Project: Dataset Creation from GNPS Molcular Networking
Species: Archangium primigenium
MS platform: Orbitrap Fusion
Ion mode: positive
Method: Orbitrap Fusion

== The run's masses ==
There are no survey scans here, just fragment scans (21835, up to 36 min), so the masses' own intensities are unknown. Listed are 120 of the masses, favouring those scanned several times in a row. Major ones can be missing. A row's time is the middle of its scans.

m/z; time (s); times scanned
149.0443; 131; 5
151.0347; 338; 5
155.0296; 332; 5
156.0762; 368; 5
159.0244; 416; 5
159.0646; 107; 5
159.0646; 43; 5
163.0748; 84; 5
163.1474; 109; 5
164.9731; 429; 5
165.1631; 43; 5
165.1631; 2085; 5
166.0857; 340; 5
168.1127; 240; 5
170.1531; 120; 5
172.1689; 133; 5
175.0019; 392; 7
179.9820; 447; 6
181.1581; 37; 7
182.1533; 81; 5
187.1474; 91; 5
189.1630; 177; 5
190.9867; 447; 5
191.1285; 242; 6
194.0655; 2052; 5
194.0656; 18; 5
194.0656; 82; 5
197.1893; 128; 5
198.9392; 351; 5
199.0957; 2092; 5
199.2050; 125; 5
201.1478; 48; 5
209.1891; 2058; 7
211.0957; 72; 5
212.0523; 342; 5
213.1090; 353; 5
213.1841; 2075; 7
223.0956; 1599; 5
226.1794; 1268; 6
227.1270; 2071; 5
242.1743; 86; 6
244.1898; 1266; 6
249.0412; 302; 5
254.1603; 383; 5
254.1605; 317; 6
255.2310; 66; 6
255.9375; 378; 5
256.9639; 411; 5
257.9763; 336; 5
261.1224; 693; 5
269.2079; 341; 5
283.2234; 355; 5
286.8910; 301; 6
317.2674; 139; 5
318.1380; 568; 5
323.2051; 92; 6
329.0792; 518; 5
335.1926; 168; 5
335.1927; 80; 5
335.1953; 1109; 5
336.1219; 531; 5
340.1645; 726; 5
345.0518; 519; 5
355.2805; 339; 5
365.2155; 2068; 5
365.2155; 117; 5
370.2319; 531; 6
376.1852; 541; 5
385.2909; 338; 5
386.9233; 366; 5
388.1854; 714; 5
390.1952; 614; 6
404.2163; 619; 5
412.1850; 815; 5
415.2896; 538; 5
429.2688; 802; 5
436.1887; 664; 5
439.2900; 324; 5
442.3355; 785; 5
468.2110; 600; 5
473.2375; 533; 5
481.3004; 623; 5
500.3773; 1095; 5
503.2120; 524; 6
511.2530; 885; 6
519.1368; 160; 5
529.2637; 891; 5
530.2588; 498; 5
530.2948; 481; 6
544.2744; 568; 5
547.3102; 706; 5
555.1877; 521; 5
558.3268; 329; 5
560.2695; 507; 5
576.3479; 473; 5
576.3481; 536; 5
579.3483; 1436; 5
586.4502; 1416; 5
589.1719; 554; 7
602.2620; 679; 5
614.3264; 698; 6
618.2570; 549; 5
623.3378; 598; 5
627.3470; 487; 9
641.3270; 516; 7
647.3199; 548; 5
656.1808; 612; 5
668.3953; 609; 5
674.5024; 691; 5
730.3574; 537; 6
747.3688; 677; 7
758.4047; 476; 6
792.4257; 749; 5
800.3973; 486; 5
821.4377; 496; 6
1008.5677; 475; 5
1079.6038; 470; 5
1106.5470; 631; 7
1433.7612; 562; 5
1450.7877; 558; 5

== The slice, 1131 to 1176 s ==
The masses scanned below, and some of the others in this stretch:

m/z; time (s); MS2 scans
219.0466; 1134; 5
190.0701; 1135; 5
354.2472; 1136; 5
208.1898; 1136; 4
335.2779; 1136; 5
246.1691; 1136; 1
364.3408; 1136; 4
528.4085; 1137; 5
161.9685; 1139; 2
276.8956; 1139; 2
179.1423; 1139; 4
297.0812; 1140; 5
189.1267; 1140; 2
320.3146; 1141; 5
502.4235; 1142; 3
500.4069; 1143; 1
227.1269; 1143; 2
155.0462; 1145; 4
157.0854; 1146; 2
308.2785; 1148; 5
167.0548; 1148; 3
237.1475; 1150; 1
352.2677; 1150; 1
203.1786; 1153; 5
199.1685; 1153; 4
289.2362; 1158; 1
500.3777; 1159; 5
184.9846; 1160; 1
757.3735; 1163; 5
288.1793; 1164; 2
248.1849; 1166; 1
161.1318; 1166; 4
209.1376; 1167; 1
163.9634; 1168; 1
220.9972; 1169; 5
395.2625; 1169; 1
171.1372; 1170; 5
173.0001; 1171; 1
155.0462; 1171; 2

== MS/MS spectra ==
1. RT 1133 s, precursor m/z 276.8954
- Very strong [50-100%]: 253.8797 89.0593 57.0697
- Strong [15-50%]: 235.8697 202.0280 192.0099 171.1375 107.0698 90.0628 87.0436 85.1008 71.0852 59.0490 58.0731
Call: By mass alone: 71.0852 C5H11+, 59.0490 C3H7O+, 57.0697 C4H9+. No confident formula. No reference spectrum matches.

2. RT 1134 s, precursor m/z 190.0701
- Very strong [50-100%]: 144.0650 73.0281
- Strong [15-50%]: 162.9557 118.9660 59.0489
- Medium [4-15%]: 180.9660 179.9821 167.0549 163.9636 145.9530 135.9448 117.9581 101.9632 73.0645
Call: C7H12NO5+; most likely C7H11NO5 as [M+H]+. No structure assigned.
Peak assignments:
  144.0650: C6H10NO3+
  73.0645: C4H9O+
  73.0281: C3H5O2+
  59.0489: C3H7O+

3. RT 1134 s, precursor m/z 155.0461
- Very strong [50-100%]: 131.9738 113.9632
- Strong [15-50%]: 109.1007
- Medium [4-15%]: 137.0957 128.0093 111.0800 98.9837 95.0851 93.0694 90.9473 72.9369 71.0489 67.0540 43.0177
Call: Best ion formula, uncertain: C4H12O4P+. The call may need more than this one scan. Some main peaks are unassigned, so the spectrum may be mixed.

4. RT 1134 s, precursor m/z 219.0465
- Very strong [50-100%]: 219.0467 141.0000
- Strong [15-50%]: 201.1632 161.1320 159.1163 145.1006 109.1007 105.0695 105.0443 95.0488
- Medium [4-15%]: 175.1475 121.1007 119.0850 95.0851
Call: Best structure, with high confidence: Diphenylsulfone, O=S(=O)(c1ccccc1)c1ccccc1 (C12H10O2S, [M+H]+).

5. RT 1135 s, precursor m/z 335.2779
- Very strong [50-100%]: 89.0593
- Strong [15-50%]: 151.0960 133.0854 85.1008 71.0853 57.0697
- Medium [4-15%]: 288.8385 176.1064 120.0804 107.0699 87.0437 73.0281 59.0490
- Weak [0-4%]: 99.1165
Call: Tentative formulas, best first: C18H39O5+, score 0.76. Top candidate: [M+H]+ of C18H38O5. If C18H39O5+: assigned ions: 151.0960 C6H15O4+, 107.0699 C4H11O3+, 87.0437 C4H7O2+, 85.1008 C6H13+, 73.0281 C3H5O2+, 71.0853 C5H11+, 59.0490 C3H7O+, 57.0697 C4H9+. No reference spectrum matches.

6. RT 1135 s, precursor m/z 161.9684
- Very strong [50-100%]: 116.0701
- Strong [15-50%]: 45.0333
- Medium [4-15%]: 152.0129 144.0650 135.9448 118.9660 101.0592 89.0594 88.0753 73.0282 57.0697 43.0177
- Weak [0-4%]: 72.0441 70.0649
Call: No confident formula. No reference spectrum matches.

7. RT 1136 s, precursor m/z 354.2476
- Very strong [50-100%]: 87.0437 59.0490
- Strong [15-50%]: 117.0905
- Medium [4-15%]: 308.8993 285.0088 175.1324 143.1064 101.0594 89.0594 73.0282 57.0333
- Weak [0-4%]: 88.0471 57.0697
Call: C16H36NO7+; most likely C16H32O7 as [M+NH4]+. No structure assigned.
Peak assignments:
  175.1324: C9H19O3+
  143.1064: C8H15O2+
  117.0905: C6H13O2+
  101.0594: C5H9O2+
  89.0594: C4H9O2+
  87.0437: C4H7O2+
  73.0282: C3H5O2+
  59.0490: C3H7O+
  57.0333: C3H5O+

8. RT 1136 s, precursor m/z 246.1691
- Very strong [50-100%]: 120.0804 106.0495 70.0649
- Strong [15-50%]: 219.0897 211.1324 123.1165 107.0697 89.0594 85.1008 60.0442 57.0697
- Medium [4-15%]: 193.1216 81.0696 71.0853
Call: Ion formula C12H24NO4+; adduct and structure open.
Peak assignments:
  211.1324: C12H19O3+
  193.1216: C12H17O2+
  123.1165: C9H15+
  120.0804: C8H10N+
  107.0697: C4H11O3+
  106.0495: C3H8NO3+
  89.0594: C4H9O2+
  85.1008: C6H13+
  81.0696: C6H9+
  71.0853: C5H11+
  70.0649: C4H8N+
  60.0442: C2H6NO+
  57.0697: C4H9+

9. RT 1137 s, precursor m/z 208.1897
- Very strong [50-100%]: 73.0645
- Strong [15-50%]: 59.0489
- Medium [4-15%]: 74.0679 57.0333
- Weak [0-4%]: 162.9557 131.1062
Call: C10H26NO3+; most likely C10H22O3 as [M+NH4]+. No structure assigned. Likely class: Organooxygen compounds.
Peak assignments:
  73.0645: C4H9O+
  59.0489: C3H7O+
  57.0333: C3H5O+

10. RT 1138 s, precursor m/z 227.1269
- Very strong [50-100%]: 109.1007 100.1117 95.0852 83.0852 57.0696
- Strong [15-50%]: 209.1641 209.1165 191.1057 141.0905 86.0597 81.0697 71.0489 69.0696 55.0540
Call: C12H19O4+; most likely C12H18O4 as [M+H]+. No structure assigned.
Peak assignments:
  209.1165: C12H17O3+
  191.1057: C12H15O2+
  141.0905: C8H13O2+
  109.1007: C8H13+
  95.0852: C7H11+
  83.0852: C6H11+
  81.0697: C6H9+
  71.0489: C4H7O+
  69.0696: C5H9+
  57.0696: C4H9+
  55.0540: C4H7+

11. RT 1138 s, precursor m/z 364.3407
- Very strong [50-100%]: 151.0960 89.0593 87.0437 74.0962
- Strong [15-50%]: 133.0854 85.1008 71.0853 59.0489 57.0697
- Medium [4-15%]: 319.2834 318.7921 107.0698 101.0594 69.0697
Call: Best ion formula, uncertain: C20H46NO4+.
Peak assignments:
  319.2834: C18H39O4+
  151.0960: C6H15O4+
  107.0698: C4H11O3+
  101.0594: C5H9O2+
  87.0437: C4H7O2+
  85.1008: C6H13+
  71.0853: C5H11+
  69.0697: C5H9+
  59.0489: C3H7O+
  57.0697: C4H9+

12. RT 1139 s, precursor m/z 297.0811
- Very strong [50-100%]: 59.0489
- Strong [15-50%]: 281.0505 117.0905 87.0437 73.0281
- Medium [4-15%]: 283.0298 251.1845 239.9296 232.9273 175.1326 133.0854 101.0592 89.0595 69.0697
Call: By mass alone: 133.0854 C6H13O3+, 101.0592 C5H9O2+, 89.0595 C4H9O2+, 87.0437 C4H7O2+, 73.0281 C3H5O2+, 69.0697 C5H9+, 59.0489 C3H7O+. No confident formula. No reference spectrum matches.

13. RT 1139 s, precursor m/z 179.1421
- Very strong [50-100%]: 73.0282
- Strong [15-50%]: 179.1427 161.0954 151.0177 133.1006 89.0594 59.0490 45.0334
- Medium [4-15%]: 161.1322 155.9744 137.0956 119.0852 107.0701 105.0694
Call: C12H19O+; most likely C12H18O as [M+H]+. No structure assigned.

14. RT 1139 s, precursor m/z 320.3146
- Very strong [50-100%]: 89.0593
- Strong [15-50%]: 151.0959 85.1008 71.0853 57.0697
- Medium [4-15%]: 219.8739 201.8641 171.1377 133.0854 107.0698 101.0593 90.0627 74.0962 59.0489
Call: Best ion formula, uncertain: C18H42NO3+.
Peak assignments:
  171.1377: C10H19O2+
  107.0698: C4H11O3+
  101.0593: C5H9O2+
  85.1008: C6H13+
  71.0853: C5H11+
  59.0489: C3H7O+
  57.0697: C4H9+
Structure candidates for C18H38O3 [M+NH4]+, most likely first:
  2-(2-tetradecoxyethoxy)ethanol, CCCCCCCCCCCCCCOCCOCCO 0.23
  none of these 0.77

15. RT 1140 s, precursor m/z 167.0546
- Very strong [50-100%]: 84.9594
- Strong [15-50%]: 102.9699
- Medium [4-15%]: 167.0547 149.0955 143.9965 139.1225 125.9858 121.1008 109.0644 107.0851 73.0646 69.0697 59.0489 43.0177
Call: By mass alone: 43.0177 C2H3O+. No confident formula. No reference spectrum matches.

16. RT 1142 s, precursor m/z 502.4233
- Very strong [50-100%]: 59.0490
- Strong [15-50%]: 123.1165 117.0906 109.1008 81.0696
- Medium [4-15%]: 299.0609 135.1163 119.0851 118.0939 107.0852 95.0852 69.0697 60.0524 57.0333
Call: C32H56NO3+; most likely C32H52O3 as [M+NH4]+. No structure assigned.
Peak assignments:
  135.1163: C10H15+
  123.1165: C9H15+
  119.0851: C9H11+
  117.0906: C6H13O2+
  109.1008: C8H13+
  107.0852: C8H11+
  95.0852: C7H11+
  81.0696: C6H9+
  69.0697: C5H9+
  59.0490: C3H7O+
  57.0333: C3H5O+

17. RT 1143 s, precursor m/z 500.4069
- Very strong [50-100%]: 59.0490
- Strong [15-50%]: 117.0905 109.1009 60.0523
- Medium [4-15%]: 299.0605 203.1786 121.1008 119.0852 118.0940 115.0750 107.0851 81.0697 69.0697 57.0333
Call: By mass alone: 121.1008 C9H13+, 119.0852 C9H11+, 117.0905 C6H13O2+, 115.0750 C6H11O2+, 109.1009 C8H13+, 107.0851 C8H11+, 81.0697 C6H9+, 69.0697 C5H9+, 59.0490 C3H7O+, 57.0333 C3H5O+. Tentative formulas, best first: C32H54NO3+, score 0.29. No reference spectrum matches.

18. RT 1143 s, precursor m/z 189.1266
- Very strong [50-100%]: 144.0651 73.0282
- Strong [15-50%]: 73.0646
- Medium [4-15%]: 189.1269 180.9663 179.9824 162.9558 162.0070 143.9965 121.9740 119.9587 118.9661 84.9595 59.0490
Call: Best ion formula, uncertain: C13H17O+. The call may need more than this one scan. Some main peaks are unassigned, so the spectrum may be mixed.

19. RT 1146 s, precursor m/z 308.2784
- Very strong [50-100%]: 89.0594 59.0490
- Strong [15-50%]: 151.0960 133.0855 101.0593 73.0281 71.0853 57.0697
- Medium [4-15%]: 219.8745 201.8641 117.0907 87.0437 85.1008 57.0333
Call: [M+NH4]+ of C16H34O4; a weak lead is 2-[2-(2-decoxyethoxy)ethoxy]ethanol, CCCCCCCCCCOCCOCCOCCO or something close to it. Likely class: Organooxygen compounds.
Peak assignments:
  151.0960: C6H15O4+
  117.0907: C6H13O2+
  101.0593: C5H9O2+
  87.0437: C4H7O2+
  85.1008: C6H13+
  73.0281: C3H5O2+
  71.0853: C5H11+
  59.0490: C3H7O+
  57.0697: C4H9+
  57.0333: C3H5O+
Structure candidates for C16H34O4 [M+NH4]+, most likely first:
  2-[2-(2-decoxyethoxy)ethoxy]ethanol, CCCCCCCCCCOCCOCCOCCO 0.14
  none of these 0.86

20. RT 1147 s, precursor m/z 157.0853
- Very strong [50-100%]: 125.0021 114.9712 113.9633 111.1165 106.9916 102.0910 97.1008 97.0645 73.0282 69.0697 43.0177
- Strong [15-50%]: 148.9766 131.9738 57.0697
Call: Mass differences fit C2H4O2 to 97.0645. By mass alone: 97.1008 C7H13+, 97.0645 C6H9O+, 73.0282 C3H5O2+, 69.0697 C5H9+, 57.0697 C4H9+, 43.0177 C2H3O+. No confident formula. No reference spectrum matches.

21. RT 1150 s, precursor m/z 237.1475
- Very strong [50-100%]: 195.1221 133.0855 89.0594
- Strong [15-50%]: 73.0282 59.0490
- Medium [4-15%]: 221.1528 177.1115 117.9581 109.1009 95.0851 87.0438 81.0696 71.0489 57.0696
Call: C14H21O3+; most likely C14H20O3 as [M+H]+. No structure assigned.
Peak assignments:
  109.1009: C8H13+
  95.0851: C7H11+
  87.0438: C4H7O2+
  81.0696: C6H9+
  73.0282: C3H5O2+
  71.0489: C4H7O+
  59.0490: C3H7O+
  57.0696: C4H9+

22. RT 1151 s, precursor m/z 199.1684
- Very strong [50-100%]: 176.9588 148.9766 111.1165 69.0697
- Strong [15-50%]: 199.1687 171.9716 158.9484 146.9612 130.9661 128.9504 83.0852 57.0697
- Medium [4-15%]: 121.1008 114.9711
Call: C12H23O2+; most likely C12H22O2 as [M+H]+. No structure assigned. Some main peaks are unassigned, so the spectrum may be mixed.

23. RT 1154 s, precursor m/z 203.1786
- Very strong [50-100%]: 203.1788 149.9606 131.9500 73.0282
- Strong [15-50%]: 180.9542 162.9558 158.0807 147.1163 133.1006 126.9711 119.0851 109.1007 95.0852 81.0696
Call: Ion formula C15H23+; adduct and structure open. Some main peaks are unassigned, so the spectrum may be mixed.

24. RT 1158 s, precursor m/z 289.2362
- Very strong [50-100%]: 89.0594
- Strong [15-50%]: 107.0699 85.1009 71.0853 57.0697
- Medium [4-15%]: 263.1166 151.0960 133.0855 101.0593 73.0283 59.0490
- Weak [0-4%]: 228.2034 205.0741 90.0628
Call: C16H33O4+; most likely C16H32O4 as [M+H]+. No structure assigned. Likely class: Organooxygen compounds.
Peak assignments:
  151.0960: C6H15O4+
  107.0699: C4H11O3+
  101.0593: C5H9O2+
  85.1009: C6H13+
  73.0283: C3H5O2+
  71.0853: C5H11+
  59.0490: C3H7O+
  57.0697: C4H9+
Structure candidates, most likely first:
  CCCCCCCCOCCOCCOCCOCCO as [M+H-H2O]+ 0.17
  CCCCCCCCC=COCCOCCOCCO as [M+H]+ (in silico) 0.12
  none of these 0.71

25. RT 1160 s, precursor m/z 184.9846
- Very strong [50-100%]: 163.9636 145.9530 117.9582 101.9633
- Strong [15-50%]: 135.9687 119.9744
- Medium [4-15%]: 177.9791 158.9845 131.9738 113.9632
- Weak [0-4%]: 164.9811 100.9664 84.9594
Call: Likely inorganic or metal-containing ion.

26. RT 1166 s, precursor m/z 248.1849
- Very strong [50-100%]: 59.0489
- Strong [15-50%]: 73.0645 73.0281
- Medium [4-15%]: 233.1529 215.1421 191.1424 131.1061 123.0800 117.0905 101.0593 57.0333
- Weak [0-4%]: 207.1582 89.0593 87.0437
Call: Best ion formula, uncertain: C12H26NO4+.
Peak assignments:
  131.1061: C7H15O2+
  123.0800: C8H11O+
  117.0905: C6H13O2+
  101.0593: C5H9O2+
  73.0645: C4H9O+
  73.0281: C3H5O2+
  59.0489: C3H7O+
  57.0333: C3H5O+

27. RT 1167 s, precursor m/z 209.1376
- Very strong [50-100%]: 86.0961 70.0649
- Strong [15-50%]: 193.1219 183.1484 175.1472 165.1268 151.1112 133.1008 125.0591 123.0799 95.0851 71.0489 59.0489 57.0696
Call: By mass alone: 86.0961 C5H12N+, 70.0649 C4H8N+, 59.0489 C3H7O+, 57.0696 C4H9+. Commonly read as 86.0961 (leucine or isoleucine immonium), 70.0649 (proline immonium), though other structures fit. No confident formula. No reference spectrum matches.

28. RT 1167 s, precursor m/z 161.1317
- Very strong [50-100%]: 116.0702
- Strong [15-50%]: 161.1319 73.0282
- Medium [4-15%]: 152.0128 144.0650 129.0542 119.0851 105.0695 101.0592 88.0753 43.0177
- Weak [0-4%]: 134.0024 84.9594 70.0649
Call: Ion formula C12H17+; adduct and structure open. Another ion of the same compound would help confirm this. Some main peaks are unassigned, so the spectrum may be mixed.

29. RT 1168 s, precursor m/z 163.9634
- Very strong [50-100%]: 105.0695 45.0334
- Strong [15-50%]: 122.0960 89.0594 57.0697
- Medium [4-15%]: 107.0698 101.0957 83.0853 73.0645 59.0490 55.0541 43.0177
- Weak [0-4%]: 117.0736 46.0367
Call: No confident formula. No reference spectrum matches.

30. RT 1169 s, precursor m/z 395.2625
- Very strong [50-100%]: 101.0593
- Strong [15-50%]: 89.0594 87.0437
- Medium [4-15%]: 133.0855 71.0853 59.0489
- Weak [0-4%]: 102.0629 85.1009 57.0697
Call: Best ion formula, uncertain: C19H39O8+. The call may need more than this one scan.
Peak assignments:
  133.0855: C6H13O3+
  101.0593: C5H9O2+
  89.0594: C4H9O2+
  87.0437: C4H7O2+
  71.0853: C5H11+
  59.0489: C3H7O+

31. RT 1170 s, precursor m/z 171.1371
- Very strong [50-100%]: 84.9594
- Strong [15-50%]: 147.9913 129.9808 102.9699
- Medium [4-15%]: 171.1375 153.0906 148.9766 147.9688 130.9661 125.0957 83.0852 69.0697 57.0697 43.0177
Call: C10H19O2+; most likely C10H18O2 as [M+H]+. No structure assigned. Some main peaks are unassigned, so the spectrum may be mixed.

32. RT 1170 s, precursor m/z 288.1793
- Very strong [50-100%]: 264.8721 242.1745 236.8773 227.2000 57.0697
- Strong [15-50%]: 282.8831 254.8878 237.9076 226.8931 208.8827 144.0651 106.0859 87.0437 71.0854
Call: C14H26NO5+; most likely C14H25NO5 as [M+H]+. No structure assigned.
Peak assignments:
  242.1745: C13H24NO3+
  144.0651: C6H10NO3+
  106.0859: C4H12NO2+
  87.0437: C4H7O2+
  71.0854: C5H11+
  57.0697: C4H9+

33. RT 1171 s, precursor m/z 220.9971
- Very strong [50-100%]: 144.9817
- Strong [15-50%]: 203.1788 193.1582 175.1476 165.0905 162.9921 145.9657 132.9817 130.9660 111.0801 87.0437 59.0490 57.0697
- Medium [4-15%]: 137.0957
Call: Mass differences fit C2H5NO2 to 145.9657. No confident formula. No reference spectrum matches.

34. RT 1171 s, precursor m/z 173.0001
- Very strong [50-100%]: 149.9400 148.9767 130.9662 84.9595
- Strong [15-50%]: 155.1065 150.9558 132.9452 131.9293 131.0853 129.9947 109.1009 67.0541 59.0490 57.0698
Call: Mass differences fit HNCO to 129.9947. No confident formula. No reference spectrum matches.

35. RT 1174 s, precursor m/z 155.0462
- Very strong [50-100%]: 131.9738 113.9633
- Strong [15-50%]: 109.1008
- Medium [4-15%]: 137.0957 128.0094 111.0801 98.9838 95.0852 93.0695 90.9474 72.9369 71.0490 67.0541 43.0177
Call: Best ion formula, uncertain: C4H12O4P+. May be an in-source fragment. Some main peaks are unassigned, so the spectrum may be mixed.

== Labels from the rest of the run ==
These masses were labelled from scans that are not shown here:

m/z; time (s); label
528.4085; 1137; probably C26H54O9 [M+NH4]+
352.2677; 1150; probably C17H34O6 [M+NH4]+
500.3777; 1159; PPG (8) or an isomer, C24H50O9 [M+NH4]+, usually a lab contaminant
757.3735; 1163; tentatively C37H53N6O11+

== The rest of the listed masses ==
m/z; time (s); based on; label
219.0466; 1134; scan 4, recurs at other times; likely Diphenylsulfone, C12H10O2S [M+H]+, usually a lab contaminant (perhaps background, or a peak's tail)
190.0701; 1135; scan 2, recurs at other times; probably C7H11NO5 [M+H]+ (perhaps background, or a peak's tail)
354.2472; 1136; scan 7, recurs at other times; probably C16H32O7 [M+NH4]+ (perhaps background, or a peak's tail)
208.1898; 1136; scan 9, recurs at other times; probably C10H22O3 [M+NH4]+ (perhaps background, or a peak's tail)
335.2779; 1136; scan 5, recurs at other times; no label (perhaps background, or a peak's tail)
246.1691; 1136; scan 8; C12H24NO4+
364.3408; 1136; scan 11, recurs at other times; tentatively C20H46NO4+ (perhaps background, or a peak's tail)
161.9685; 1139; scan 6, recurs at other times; no label (perhaps background, or a peak's tail)
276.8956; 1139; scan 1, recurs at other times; no label (perhaps background, or a peak's tail)
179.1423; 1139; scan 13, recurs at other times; probably C12H18O [M+H]+ (perhaps background, or a peak's tail)
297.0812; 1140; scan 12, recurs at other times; no label (perhaps background, or a peak's tail)
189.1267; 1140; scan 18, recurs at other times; tentatively C13H17O+ (the spectrum may be mixed) (perhaps background, or a peak's tail)
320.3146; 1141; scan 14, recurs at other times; tentatively C18H42NO3+ (perhaps background, or a peak's tail)
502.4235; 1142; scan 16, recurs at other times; probably C32H52O3 [M+NH4]+ (perhaps background, or a peak's tail)
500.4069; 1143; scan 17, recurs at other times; no label (perhaps background, or a peak's tail)
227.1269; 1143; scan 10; probably C12H18O4 [M+H]+
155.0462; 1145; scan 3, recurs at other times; tentatively C4H12O4P+ (the spectrum may be mixed) (perhaps background, or a peak's tail)
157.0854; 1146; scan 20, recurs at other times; no label (perhaps background, or a peak's tail)
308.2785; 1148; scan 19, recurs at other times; tentatively 2-[2-(2-decoxyethoxy)ethoxy]ethanol or an isomer, C16H34O4 [M+NH4]+, usually a lab contaminant (perhaps background, or a peak's tail)
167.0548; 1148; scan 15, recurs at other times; no label (perhaps background, or a peak's tail)
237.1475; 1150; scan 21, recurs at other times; probably C14H20O3 [M+H]+ (perhaps background, or a peak's tail)
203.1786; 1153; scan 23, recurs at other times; probably C15H23+ (the spectrum may be mixed) (perhaps background, or a peak's tail)
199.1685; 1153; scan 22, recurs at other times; probably C12H22O2 [M+H]+ (the spectrum may be mixed) (perhaps background, or a peak's tail)
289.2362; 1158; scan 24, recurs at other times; probably C16H32O4 [M+H]+ (perhaps background, or a peak's tail)
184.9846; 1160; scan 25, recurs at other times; probably an inorganic or metal-containing ion (perhaps background, or a peak's tail)
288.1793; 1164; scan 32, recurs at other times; probably C14H25NO5 [M+H]+ (perhaps background, or a peak's tail)
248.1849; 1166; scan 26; tentatively C12H26NO4+
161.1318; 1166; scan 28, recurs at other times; probably C12H17+ (the spectrum may be mixed) (perhaps background, or a peak's tail)
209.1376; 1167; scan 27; no label
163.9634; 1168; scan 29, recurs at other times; no label (perhaps background, or a peak's tail)
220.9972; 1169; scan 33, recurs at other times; no label (perhaps background, or a peak's tail)
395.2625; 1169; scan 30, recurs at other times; tentatively C19H39O8+ (perhaps background, or a peak's tail)
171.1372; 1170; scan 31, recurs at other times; probably C10H18O2 [M+H]+ (the spectrum may be mixed) (perhaps background, or a peak's tail)
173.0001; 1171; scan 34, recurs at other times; no label (perhaps background, or a peak's tail)
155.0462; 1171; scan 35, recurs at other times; tentatively C4H12O4P+ (the spectrum may be mixed) (perhaps background, or a peak's tail)